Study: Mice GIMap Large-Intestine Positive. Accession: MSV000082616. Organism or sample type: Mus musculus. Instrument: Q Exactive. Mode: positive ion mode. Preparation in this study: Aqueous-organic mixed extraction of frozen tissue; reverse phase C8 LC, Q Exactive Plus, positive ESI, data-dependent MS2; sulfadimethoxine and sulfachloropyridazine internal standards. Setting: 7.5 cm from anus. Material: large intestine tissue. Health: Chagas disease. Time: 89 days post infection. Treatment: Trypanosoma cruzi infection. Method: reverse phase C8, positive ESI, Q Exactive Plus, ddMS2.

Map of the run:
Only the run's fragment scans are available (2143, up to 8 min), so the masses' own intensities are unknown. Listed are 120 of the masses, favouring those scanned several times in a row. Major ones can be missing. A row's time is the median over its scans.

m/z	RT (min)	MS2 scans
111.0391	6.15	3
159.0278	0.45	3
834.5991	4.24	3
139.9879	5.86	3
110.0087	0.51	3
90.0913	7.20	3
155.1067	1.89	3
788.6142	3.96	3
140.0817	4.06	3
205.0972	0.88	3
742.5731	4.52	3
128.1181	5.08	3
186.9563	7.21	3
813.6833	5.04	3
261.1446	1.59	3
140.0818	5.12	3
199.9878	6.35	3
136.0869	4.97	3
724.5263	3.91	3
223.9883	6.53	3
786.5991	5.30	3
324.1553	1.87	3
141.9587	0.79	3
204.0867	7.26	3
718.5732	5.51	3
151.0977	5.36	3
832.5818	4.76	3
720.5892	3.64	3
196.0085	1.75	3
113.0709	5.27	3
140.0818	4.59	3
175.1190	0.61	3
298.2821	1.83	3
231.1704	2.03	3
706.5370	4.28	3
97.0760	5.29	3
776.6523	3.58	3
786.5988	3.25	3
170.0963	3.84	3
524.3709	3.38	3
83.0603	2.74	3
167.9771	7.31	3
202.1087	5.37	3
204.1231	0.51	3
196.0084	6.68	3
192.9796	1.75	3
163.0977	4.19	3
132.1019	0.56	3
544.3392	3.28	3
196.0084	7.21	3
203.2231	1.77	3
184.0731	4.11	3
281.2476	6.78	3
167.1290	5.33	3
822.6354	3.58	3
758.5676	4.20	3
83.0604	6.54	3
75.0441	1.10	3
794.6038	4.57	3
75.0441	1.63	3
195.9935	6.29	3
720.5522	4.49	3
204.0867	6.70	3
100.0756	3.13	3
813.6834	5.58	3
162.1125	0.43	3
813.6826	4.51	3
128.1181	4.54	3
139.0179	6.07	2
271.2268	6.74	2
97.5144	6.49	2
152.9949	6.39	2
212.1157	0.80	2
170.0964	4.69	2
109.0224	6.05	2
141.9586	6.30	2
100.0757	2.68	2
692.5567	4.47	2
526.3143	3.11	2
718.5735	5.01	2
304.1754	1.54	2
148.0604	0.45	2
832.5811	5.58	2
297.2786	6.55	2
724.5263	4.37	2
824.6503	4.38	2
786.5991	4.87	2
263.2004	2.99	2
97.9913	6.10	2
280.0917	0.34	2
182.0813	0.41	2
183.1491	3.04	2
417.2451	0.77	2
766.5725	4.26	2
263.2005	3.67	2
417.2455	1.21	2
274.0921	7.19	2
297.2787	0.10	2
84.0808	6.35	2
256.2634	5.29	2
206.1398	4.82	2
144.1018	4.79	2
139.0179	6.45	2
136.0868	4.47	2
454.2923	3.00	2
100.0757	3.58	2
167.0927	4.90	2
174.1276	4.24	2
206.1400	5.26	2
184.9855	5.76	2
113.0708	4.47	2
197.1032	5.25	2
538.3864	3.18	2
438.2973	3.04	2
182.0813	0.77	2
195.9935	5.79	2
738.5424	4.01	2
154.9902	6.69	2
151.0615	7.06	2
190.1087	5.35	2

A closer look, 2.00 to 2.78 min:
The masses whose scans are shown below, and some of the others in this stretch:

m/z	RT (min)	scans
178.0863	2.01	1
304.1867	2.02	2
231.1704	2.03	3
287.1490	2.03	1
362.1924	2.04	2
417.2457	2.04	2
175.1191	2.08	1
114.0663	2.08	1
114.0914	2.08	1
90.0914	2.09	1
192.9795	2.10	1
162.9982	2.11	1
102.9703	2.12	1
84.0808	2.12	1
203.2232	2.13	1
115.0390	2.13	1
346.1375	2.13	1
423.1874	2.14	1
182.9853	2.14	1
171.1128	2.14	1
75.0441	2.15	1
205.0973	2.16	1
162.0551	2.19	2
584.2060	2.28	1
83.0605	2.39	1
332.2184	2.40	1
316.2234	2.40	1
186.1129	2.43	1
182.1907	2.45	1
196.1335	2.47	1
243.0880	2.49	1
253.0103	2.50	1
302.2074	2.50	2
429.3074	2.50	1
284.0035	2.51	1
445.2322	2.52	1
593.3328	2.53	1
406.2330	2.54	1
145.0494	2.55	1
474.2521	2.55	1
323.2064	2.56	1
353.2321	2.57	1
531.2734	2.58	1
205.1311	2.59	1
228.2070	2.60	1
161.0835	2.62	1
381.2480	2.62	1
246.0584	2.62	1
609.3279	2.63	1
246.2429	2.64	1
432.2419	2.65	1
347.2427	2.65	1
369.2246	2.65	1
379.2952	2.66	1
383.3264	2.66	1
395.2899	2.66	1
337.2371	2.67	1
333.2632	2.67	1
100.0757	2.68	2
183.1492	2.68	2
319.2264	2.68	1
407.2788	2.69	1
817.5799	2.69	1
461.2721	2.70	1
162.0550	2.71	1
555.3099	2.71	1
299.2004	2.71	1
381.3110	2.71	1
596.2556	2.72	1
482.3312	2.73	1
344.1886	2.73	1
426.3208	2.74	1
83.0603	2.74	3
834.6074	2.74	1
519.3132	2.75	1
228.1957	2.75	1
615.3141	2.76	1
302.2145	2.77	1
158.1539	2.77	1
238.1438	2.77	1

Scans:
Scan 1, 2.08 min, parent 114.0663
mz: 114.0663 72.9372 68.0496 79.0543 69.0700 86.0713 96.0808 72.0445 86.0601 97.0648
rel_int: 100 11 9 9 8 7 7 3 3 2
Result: The ion is C4H8N3O+.

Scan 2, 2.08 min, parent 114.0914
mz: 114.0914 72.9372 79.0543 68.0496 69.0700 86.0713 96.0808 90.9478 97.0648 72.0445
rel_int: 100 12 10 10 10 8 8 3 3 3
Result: Tentatively Caprolactam, OC1=NCCCCC1 (C6H11NO, [M+H]+).
Structure candidates, most likely first: Caprolactam, OC1=NCCCCC1 as [M+H]+, p=68% | Aminocaproic acid, NCCCCCC(=O)O as [M+H-H2O]+, p=4% | other, p=28%
Fragment ions: 68.0496 C4H6N+ (loss of C2H6O) | 69.0700 C5H9+ (loss of CH3NO) | 72.0445 C3H6NO+ (loss of C3H6) | 79.0543 C6H7+ (loss of H2O + NH3) | 96.0808 C6H10N+ (loss of H2O) | 97.0648 C6H9O+ (loss of NH3) | 114.0914 precursor

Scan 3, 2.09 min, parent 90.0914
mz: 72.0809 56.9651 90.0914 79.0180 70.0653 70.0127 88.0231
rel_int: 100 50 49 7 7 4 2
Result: Tentatively Dimethylethanolamine, CN(C)CCO or a related isomer (C4H11NO, [M+H]+). Likely class: Organonitrogen compounds.
Structure candidates for C4H11NO [M+H]+, most likely first: Dimethylethanolamine, CN(C)CCO, p=49% | other, p=51%
Fragment ions: 72.0809 C4H10N+ (loss of H2O) | 90.0914 precursor

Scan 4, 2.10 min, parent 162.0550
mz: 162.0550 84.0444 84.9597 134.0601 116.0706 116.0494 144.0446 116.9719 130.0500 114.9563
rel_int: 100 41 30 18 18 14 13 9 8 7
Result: The ion is C9H8NO2+.

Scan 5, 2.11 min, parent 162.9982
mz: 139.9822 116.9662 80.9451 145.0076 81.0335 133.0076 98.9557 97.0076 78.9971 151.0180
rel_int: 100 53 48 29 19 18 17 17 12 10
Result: Likely inorganic or metal-containing ion. This scan alone may not settle the call.

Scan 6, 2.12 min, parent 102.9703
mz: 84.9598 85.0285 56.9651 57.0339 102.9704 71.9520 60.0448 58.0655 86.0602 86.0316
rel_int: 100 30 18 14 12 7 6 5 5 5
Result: Neutral losses: H2O to 84.9598, CH2O2 to 56.9651.

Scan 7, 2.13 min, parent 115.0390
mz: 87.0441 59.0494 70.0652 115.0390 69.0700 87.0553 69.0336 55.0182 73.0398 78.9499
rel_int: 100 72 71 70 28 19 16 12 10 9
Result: Neutral losses: CO to 87.0441, CH2O2 to 69.0336, C2H4O2 to 55.0182. Small ions: 87.0441 C4H7O2+, 73.0398 C2H5N2O+, 69.0336 C4H5O+, 59.0494 C3H7O+, 55.0182 C3H3O+.

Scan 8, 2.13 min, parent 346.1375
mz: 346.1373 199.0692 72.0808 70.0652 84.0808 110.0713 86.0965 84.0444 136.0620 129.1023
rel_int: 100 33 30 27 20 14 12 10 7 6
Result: Ion C15H21N3NaO5+, likely [M+Na]+ of C15H21N3O5; structure open. This scan alone may not settle the call.
Structure candidates for C15H21N3O5 [M+Na]+, most likely first: Ser-Ala-Phe, CC(NC(=O)C(N)CO)C(=O)NC(Cc1ccccc1)C(=O)O, p=10% | Ala-Ser-Phe, CC(N)C(=O)NC(CO)C(=O)NC(Cc1ccccc1)C(=O)O, p=4% | other, p=86%
Fragment ions: 70.0652 C4H8N+ | 72.0808 C4H10N+ | 84.0444 C4H6NO+ | 84.0808 C5H10N+ | 86.0965 C5H12N+ | 110.0713 C5H8N3+ | 129.1023 C6H13N2O+ | 199.0692 C6H12N2NaO4+ (loss of C9H9NO) | 346.1373 precursor

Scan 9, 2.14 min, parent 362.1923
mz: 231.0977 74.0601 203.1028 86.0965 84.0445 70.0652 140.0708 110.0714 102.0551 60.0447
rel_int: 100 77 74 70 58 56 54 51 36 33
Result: Ion C15H28N3O7+, likely [M+H]+ of C15H27N3O7; structure open. Likely class: Polypeptides.
Structure candidates for C15H27N3O7 [M+H]+, most likely first: Thr-Glu-Leu, CC(C)CC(NC(=O)C(CCC(=O)O)NC(=O)C(N)C(C)O)C(=O)O, p=25% | Thr-Glu-Ile, CCC(C)C(NC(=O)C(CCC(=O)O)NC(=O)C(N)C(C)O)C(=O)O, p=9% | other, p=66%
Fragment ions: 60.0447 C2H6NO+ | 70.0652 C4H8N+ | 74.0601 C3H8NO+ | 84.0445 C4H6NO+ | 86.0965 C5H12N+ | 102.0551 C4H8NO2+ | 110.0714 C5H8N3+ | 140.0708 C7H10NO2+ | 203.1028 C8H15N2O4+ (loss of C7H13NO3) | 231.0977 C9H15N2O5+ (loss of C6H13NO2)

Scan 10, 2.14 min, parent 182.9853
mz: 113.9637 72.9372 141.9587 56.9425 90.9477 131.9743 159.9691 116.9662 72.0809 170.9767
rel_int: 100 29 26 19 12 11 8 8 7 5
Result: Likely inorganic or metal-containing ion.

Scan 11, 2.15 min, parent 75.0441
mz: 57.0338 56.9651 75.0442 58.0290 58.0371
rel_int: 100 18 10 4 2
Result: Ion C3H7O2+, likely [M+H]+ of C3H6O2; structure open.
Structure candidates, most likely first: propionate, CCC(=O)O as [M+H]+, p=21% | Reuterin, O=CCCO as [M+H]+, p=13% | Hydroxyacetone, CC(=O)CO as [M+H]+, p=11% | Glycerol, OCC(O)CO as [M+H-H2O]+, p=5% | other, p=50%
Fragment ions: 57.0338 C3H5O+ (loss of H2O) | 75.0442 precursor

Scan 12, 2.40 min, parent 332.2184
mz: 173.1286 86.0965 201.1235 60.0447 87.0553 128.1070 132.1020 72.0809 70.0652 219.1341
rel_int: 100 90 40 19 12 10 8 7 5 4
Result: Ion C15H30N3O5+, likely [M+H]+ of C15H29N3O5; structure open. Likely class: Carboxylic acids and derivatives.
Structure candidates for C15H29N3O5 [M+H]+, most likely first: Ser-Ile-Ile, CCC(C)C(NC(=O)C(NC(=O)C(N)CO)C(C)CC)C(=O)O, p=16% | Ser-Ile-Leu, CCC(C)C(NC(=O)C(N)CO)C(=O)NC(CC(C)C)C(=O)O, p=10% | Ser-Leu-Leu, CC(C)CC(NC(=O)C(CC(C)C)NC(=O)C(N)CO)C(=O)O, p=4% | Ser-Leu-Ile, CCC(C)C(NC(=O)C(CC(C)C)NC(=O)C(N)CO)C(=O)O, p=4% | other, p=66%
Fragment ions: 60.0447 C2H6NO+ | 70.0652 C4H8N+ | 72.0809 C4H10N+ | 86.0965 C5H12N+ | 87.0553 C3H7N2O+ | 128.1070 C7H14NO+ | 132.1020 C6H14NO2+ | 173.1286 C8H17N2O2+ (loss of C7H13NO3) | 201.1235 C9H17N2O3+ (loss of C6H13NO2)

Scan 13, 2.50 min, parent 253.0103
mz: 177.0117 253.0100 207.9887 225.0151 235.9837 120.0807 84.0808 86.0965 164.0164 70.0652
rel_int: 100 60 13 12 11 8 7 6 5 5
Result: Tentatively Oc1ccc2nc(C3=NC(O)CS3)sc2c1 (C10H8N2O2S2, [M+H]+). Likely class: Benzothiazoles.
Structure candidates for C10H8N2O2S2 [M+H]+, most likely first: Oc1ccc2nc(C3=NC(O)CS3)sc2c1, p=59% | Oc1cccc2sc(C3=NC(O)CS3)nc12 (in silico), p=3% | other, p=38%
Fragment ions: 164.0164 C8H6NOS+ (loss of C2H3NOS) | 177.0117 C8H5N2OS+ (loss of C2H4OS) | 207.9887 C9H6NOS2+ (loss of CH3NO) | 225.0151 C9H9N2OS2+ (loss of CO) | 235.9837 C10H6NO2S2+ (loss of NH3) | 253.0100 precursor

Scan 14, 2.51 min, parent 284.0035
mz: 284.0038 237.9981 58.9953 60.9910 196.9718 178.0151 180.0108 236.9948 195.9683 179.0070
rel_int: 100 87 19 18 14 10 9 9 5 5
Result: Neutral losses: CH2O2 to 237.9981. Ranked ion formulas (unconfirmed): C11H10NO4S2+, score 0.13.

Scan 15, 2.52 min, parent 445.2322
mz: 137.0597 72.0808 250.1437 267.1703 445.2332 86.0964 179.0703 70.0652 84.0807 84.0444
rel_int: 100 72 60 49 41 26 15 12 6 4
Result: Tentatively JBIR-94, COc1cc(CCC(=O)NCCCCNC(=O)CCc2ccc(O)c(OC)c2)ccc1O (C24H32N2O6, [M+H]+). Likely class: Phenols.
Structure candidates for C24H32N2O6 [M+H]+, most likely first: JBIR-94, COc1cc(CCC(=O)NCCCCNC(=O)CCc2ccc(O)c(OC)c2)ccc1O, p=67% | other, p=33%
Fragment ions: 70.0652 C4H8N+ | 72.0808 C4H10N+ | 84.0444 C4H6NO+ | 84.0807 C5H10N+ | 86.0964 C5H12N+ | 137.0597 C8H9O2+ | 179.0703 C10H11O3+ | 250.1437 C14H20NO3+ (loss of C10H13NO3) | 267.1703 C14H23N2O3+ (loss of C10H10O3) | 445.2332 precursor

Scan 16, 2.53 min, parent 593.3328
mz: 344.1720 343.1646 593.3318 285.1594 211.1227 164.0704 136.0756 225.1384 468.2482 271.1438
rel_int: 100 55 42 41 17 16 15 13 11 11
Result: Ion C33H45N4O6+, likely [M+H]+ of C33H44N4O6; structure open.
Structure candidates for C33H44N4O6 [M+H]+, most likely first: CCC1=C(C)C(CC2=NC(=Cc3[nH]c(CC4NC(=O)C(C)C4CC)c(C)c3CCC(=O)O)C(CCC(=O)O)=C2C)NC1=O (in silico), p=17% | other, p=83%
Fragment ions: 136.0756 C8H10NO+ | 164.0704 C9H10NO2+ | 211.1227 C14H15N2+ | 225.1384 C15H17N2+ | 271.1438 C16H19N2O2+ | 285.1594 C17H21N2O2+ | 343.1646 C19H23N2O4+ | 344.1720 C19H24N2O4+• | 468.2482 C26H34N3O5+ (loss of C7H11NO) | 593.3318 precursor

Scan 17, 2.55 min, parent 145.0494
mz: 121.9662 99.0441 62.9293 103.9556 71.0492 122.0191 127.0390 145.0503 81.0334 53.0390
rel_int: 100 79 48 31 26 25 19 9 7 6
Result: The ion is C6H9O4+. Much of the strong signal is not assigned to this ion.

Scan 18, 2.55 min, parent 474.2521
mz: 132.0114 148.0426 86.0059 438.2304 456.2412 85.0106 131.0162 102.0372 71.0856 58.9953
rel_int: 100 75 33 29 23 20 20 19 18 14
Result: Ion C23H40NO7S+, likely [M+H]+ of C23H39NO7S; structure open. Likely class: Carboxylic acids and derivatives.
Fragment ions: 58.9953 C2H3S+ | 71.0856 C5H11+ | 85.0106 C4H5S+ | 86.0059 C3H4NS+ | 102.0372 C4H8NS+ | 131.0162 C5H7O2S+ | 132.0114 C4H6NO2S+ | 148.0426 C5H10NO2S+ | 438.2304 C23H36NO5S+ (loss of 2 H2O) | 456.2412 C23H38NO6S+ (loss of H2O)

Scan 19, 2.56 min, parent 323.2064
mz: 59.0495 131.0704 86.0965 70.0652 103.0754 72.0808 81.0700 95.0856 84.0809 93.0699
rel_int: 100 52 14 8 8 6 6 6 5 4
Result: Small ions: 131.0704 C6H11O3+, 103.0754 C5H11O2+, 95.0856 C7H11+, 86.0965 C5H12N+, 84.0809 C5H10N+, 81.0700 C6H9+, 72.0808 C4H10N+, 70.0652 C4H8N+, 59.0495 C3H7O+.

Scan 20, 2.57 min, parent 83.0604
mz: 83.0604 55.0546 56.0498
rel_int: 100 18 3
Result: Ion C4H7N2+, likely [M+H]+ of C4H6N2; structure open.

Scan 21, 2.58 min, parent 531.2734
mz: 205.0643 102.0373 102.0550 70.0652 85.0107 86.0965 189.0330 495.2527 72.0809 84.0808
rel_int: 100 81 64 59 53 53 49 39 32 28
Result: Neutral losses: 2 H2O to 495.2527. Ranked ion formulas (unconfirmed): C25H43N2O8S+, score 0.78. If right, neutral C25H42N2O8S, [M+H]+. Under C25H43N2O8S+: assigned product ions: 495.2527 C25H39N2O6S+, 102.0550 C4H8NO2+, 102.0373 C4H8NS+, 86.0965 C5H12N+, 85.0107 C4H5S+, 84.0808 C5H10N+, 72.0809 C4H10N+, 70.0652 C4H8N+.

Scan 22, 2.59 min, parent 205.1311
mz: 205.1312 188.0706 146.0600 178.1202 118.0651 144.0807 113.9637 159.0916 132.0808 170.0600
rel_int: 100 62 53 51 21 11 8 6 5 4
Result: Tentative composition C10H18N2NaO+.

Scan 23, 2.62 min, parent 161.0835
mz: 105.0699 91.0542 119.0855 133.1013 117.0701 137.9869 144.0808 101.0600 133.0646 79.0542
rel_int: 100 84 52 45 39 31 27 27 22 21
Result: Small ions: 144.0808 C10H10N+, 119.0855 C9H11+, 117.0701 C9H9+, 105.0699 C8H9+, 91.0542 C7H7+. Commonly read as 91.0542 (benzyl or tropylium), though other structures fit.

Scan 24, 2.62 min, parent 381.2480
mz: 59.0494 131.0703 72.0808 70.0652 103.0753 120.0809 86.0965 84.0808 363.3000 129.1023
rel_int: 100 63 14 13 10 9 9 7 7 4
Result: Small ions: 131.0703 C6H11O3+, 120.0809 C8H10N+, 103.0753 C5H11O2+, 86.0965 C5H12N+, 84.0808 C5H10N+, 72.0808 C4H10N+, 70.0652 C4H8N+, 59.0494 C3H7O+.

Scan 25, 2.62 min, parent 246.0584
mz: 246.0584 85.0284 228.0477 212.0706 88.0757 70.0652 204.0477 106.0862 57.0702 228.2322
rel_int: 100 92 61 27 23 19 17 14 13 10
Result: Ion C13H12NO2S+, likely [M+H]+ of C13H11NO2S; structure open.
Fragment ions: 85.0284 C4H5O2+ (loss of C9H7NS) | 204.0477 C11H10NOS+ (loss of C2H2O) | 212.0706 C13H10NO2+ (loss of H2S) | 228.0477 C13H10NOS+ (loss of H2O) | 246.0584 precursor

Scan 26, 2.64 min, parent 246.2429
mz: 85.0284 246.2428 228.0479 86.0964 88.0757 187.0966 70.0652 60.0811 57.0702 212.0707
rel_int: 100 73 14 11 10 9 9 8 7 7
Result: Ion C14H32NO2+, likely [M+NH4]+ of C14H28O2; structure open.

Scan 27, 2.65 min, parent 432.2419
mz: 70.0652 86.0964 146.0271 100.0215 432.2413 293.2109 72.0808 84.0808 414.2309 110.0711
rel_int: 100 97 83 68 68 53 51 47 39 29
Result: Tentative composition C21H38NO6S+. This scan alone may not settle the call.
Fragment ions: 70.0652 C4H8N+ | 72.0808 C4H10N+ | 84.0808 C5H10N+ | 86.0964 C5H12N+ | 100.0215 C4H6NS+ | 146.0271 C5H8NO2S+ | 293.2109 C18H29O3+ (loss of C3H9NO3S) | 414.2309 C21H36NO5S+ (loss of H2O) | 432.2413 precursor

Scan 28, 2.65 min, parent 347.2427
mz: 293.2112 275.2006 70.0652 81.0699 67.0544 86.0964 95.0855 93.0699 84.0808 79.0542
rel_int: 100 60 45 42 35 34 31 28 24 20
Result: Neutral losses: 3 H2O to 293.2112. Small ions: 95.0855 C7H11+, 93.0699 C7H9+, 86.0964 C5H12N+, 84.0808 C5H10N+, 81.0699 C6H9+, 79.0542 C6H7+, 70.0652 C4H8N+, 67.0544 C5H7+. Commonly read as 86.0964 (leucine or isoleucine immonium), 84.0808 (lysine or pipecolate immonium), 70.0652 (proline immonium), though other structures fit.

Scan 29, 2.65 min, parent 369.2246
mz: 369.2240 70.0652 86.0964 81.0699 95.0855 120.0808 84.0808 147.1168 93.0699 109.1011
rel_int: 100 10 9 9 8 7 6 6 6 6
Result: Small ions: 147.1168 C11H15+, 120.0808 C8H10N+, 109.1011 C8H13+, 95.0855 C7H11+, 93.0699 C7H9+, 86.0964 C5H12N+, 84.0808 C5H10N+, 81.0699 C6H9+, 70.0652 C4H8N+. Commonly read as 120.0808 (phenylalanine immonium), 86.0964 (leucine or isoleucine immonium), 84.0808 (lysine or pipecolate immonium), though other structures fit.

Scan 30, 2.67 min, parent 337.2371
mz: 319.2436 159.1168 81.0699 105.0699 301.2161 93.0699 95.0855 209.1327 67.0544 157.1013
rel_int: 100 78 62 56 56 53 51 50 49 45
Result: Ion C20H33O4+, likely [M+H]+ of C20H32O4; structure open. This scan alone may not settle the call.
Structure candidates for C20H32O4 [M+H]+, most likely first: CC(C)C12C=C3C(O)CC4C(C)(C)CC(O)CC4(C)C3(CC1)OO2, p=6% | CC(C)=CCCC(=CCCC(C)=CCCC(=CCO)CO)C(=O)O, p=4% | other, p=90%
Fragment ions: 67.0544 C5H7+ | 81.0699 C6H9+ | 93.0699 C7H9+ | 95.0855 C7H11+ | 105.0699 C8H9+ | 157.1013 C12H13+ | 159.1168 C12H15+ (loss of C8H18O4) | 301.2161 C20H29O2+ (loss of 2 H2O)

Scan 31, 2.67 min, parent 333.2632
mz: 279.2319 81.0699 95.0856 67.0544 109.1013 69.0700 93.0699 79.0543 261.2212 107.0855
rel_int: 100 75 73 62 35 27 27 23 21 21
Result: Neutral losses: 3 H2O to 279.2319. Small ions: 109.1013 C8H13+, 107.0855 C8H11+, 95.0856 C7H11+, 93.0699 C7H9+, 81.0699 C6H9+, 79.0543 C6H7+, 69.0700 C5H9+, 67.0544 C5H7+.

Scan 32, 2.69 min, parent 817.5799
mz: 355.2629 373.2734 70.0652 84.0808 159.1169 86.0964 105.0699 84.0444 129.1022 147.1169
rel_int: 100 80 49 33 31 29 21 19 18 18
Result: Small ions: 159.1169 C12H15+, 147.1169 C11H15+, 129.1022 C6H13N2O+, 105.0699 C8H9+, 86.0964 C5H12N+, 84.0808 C5H10N+, 84.0444 C4H6NO+, 70.0652 C4H8N+. Commonly read as 86.0964 (leucine or isoleucine immonium), 84.0808 (lysine or pipecolate immonium), 84.0444 (glutamate or glutamine fragment), though other structures fit.

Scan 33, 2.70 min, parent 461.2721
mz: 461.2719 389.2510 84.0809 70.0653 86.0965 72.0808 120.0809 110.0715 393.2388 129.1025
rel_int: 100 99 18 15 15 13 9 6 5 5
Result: Small ions: 129.1025 C6H13N2O+, 120.0809 C8H10N+, 110.0715 C5H8N3+, 86.0965 C5H12N+, 84.0809 C5H10N+, 72.0808 C4H10N+, 70.0653 C4H8N+. Commonly read as 86.0965 (leucine or isoleucine immonium), 84.0809 (lysine or pipecolate immonium), 70.0653 (proline immonium), though other structures fit. Ranked ion formulas (unconfirmed): C19H37N6O7+, score 0.09.

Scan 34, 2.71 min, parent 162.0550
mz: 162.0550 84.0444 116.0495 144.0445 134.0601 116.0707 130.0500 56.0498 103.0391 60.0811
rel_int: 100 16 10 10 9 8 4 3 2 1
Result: Ion C9H8NO2+, likely [M+H]+ of C9H7NO2; structure open.

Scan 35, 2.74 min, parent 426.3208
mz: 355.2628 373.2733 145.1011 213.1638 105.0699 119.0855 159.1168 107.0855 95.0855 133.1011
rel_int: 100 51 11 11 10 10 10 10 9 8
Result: [M+NH4]+ of cholic acid (C24H40O5); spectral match. CC(CCC(=O)O)C1CCC2C3C(O)CC4CC(O)CCC4(C)C3CC(O)C12C A positional isomer or stereoisomer could give the same spectrum.
Fragment ions: 95.0855 C7H11+ | 105.0699 C8H9+ | 107.0855 C8H11+ | 119.0855 C9H11+ | 133.1011 C10H13+ | 145.1011 C11H13+ | 159.1168 C12H15+ | 213.1638 C16H21+ | 355.2628 C24H35O2+ | 373.2733 C24H37O3+ (loss of 2 H2O + NH3)

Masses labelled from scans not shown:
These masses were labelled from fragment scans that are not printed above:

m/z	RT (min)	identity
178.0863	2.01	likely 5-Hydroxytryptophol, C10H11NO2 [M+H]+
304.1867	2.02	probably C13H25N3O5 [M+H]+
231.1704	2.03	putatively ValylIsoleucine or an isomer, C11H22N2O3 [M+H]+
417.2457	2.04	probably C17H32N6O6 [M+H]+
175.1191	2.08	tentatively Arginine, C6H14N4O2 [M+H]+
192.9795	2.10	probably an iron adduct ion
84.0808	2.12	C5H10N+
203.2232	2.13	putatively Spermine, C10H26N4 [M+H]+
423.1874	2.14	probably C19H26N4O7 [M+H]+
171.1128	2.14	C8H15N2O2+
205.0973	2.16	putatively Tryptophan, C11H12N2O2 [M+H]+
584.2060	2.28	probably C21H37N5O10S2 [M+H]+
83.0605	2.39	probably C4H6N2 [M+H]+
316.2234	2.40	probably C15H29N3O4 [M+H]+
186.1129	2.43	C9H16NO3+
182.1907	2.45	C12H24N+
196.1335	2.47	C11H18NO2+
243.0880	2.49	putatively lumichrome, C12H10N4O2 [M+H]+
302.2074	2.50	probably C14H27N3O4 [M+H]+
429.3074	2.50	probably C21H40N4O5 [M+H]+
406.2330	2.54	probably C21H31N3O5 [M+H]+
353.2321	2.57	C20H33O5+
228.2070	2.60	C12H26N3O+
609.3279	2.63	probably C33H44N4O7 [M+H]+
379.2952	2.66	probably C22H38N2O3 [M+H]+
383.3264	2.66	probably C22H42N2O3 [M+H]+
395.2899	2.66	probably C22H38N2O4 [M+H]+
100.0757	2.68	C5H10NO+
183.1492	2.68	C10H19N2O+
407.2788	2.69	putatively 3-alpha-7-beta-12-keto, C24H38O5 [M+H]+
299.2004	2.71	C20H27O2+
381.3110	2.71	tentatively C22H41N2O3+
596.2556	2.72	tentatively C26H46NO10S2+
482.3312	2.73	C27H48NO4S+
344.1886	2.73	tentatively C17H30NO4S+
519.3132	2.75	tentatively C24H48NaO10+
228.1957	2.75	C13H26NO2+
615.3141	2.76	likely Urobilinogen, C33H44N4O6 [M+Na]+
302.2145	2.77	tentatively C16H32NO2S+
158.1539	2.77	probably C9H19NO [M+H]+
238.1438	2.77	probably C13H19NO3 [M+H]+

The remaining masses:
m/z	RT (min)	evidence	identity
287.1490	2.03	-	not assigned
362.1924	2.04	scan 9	probably C15H27N3O7 [M+H]+
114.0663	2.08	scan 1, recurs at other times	probably C4H8N3O+ (perhaps background, or a peak's tail)
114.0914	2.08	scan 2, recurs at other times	tentatively Caprolactam, C6H11NO [M+H]+, usually a lab contaminant (perhaps background, or a peak's tail)
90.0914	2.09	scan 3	tentatively Dimethylethanolamine or an isomer, C4H11NO [M+H]+
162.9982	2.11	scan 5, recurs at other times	probably an inorganic or metal-containing ion (perhaps background, or a peak's tail)
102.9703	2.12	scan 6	not assigned
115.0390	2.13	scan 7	not assigned
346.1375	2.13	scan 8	probably C15H21N3O5 [M+Na]+
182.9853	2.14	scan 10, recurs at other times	probably an inorganic or metal-containing ion (perhaps background, or a peak's tail)
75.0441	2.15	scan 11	probably C3H6O2 [M+H]+
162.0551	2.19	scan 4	probably C9H8NO2+
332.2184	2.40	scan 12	probably C15H29N3O5 [M+H]+
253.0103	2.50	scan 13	tentatively Oc1ccc2nc(C3=NC(O)CS3)sc2c1, C10H8N2O2S2 [M+H]+
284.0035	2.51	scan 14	not assigned
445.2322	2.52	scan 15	tentatively JBIR-94, C24H32N2O6 [M+H]+
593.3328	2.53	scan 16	probably C33H44N4O6 [M+H]+
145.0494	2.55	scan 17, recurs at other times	probably C6H9O4+ (the spectrum may be mixed) (perhaps background, or a peak's tail)
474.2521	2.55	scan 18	probably C23H39NO7S [M+H]+
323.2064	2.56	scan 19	not assigned
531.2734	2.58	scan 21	not assigned
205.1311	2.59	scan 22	tentatively C10H18N2NaO+
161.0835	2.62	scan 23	not assigned
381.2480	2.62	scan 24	not assigned
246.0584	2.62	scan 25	probably C13H11NO2S [M+H]+
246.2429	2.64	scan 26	probably C14H28O2 [M+NH4]+
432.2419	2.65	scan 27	tentatively C21H38NO6S+
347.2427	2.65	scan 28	not assigned
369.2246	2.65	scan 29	not assigned
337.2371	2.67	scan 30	probably C20H32O4 [M+H]+
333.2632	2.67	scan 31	not assigned
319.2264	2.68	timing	probably [M+H-H2O]+ of the molecule that gives 337.2371 (C20H32O4)
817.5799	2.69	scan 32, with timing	probably [2M+H]+ of the molecule that gives 426.3208 (putatively cholic acid)
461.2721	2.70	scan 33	not assigned
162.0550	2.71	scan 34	probably C9H7NO2 [M+H]+
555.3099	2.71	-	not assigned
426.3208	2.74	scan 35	putatively cholic acid, C24H40O5 [M+NH4]+
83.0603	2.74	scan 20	probably C4H6N2 [M+H]+
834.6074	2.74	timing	probably [2M+NH4]+ of the molecule that gives 426.3208 (putatively cholic acid)

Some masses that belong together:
- At 2.67 min, 2 masses probably come from one molecule, C20H32O4: 337.2371 [M+H]+ and 319.2264 [M+H-H2O]+.
- At 2.74 min, 3 masses probably come from one molecule, putatively cholic acid (C24H40O5): 426.3208 [M+NH4]+, 817.5799 [2M+H]+ and 834.6074 [2M+NH4]+.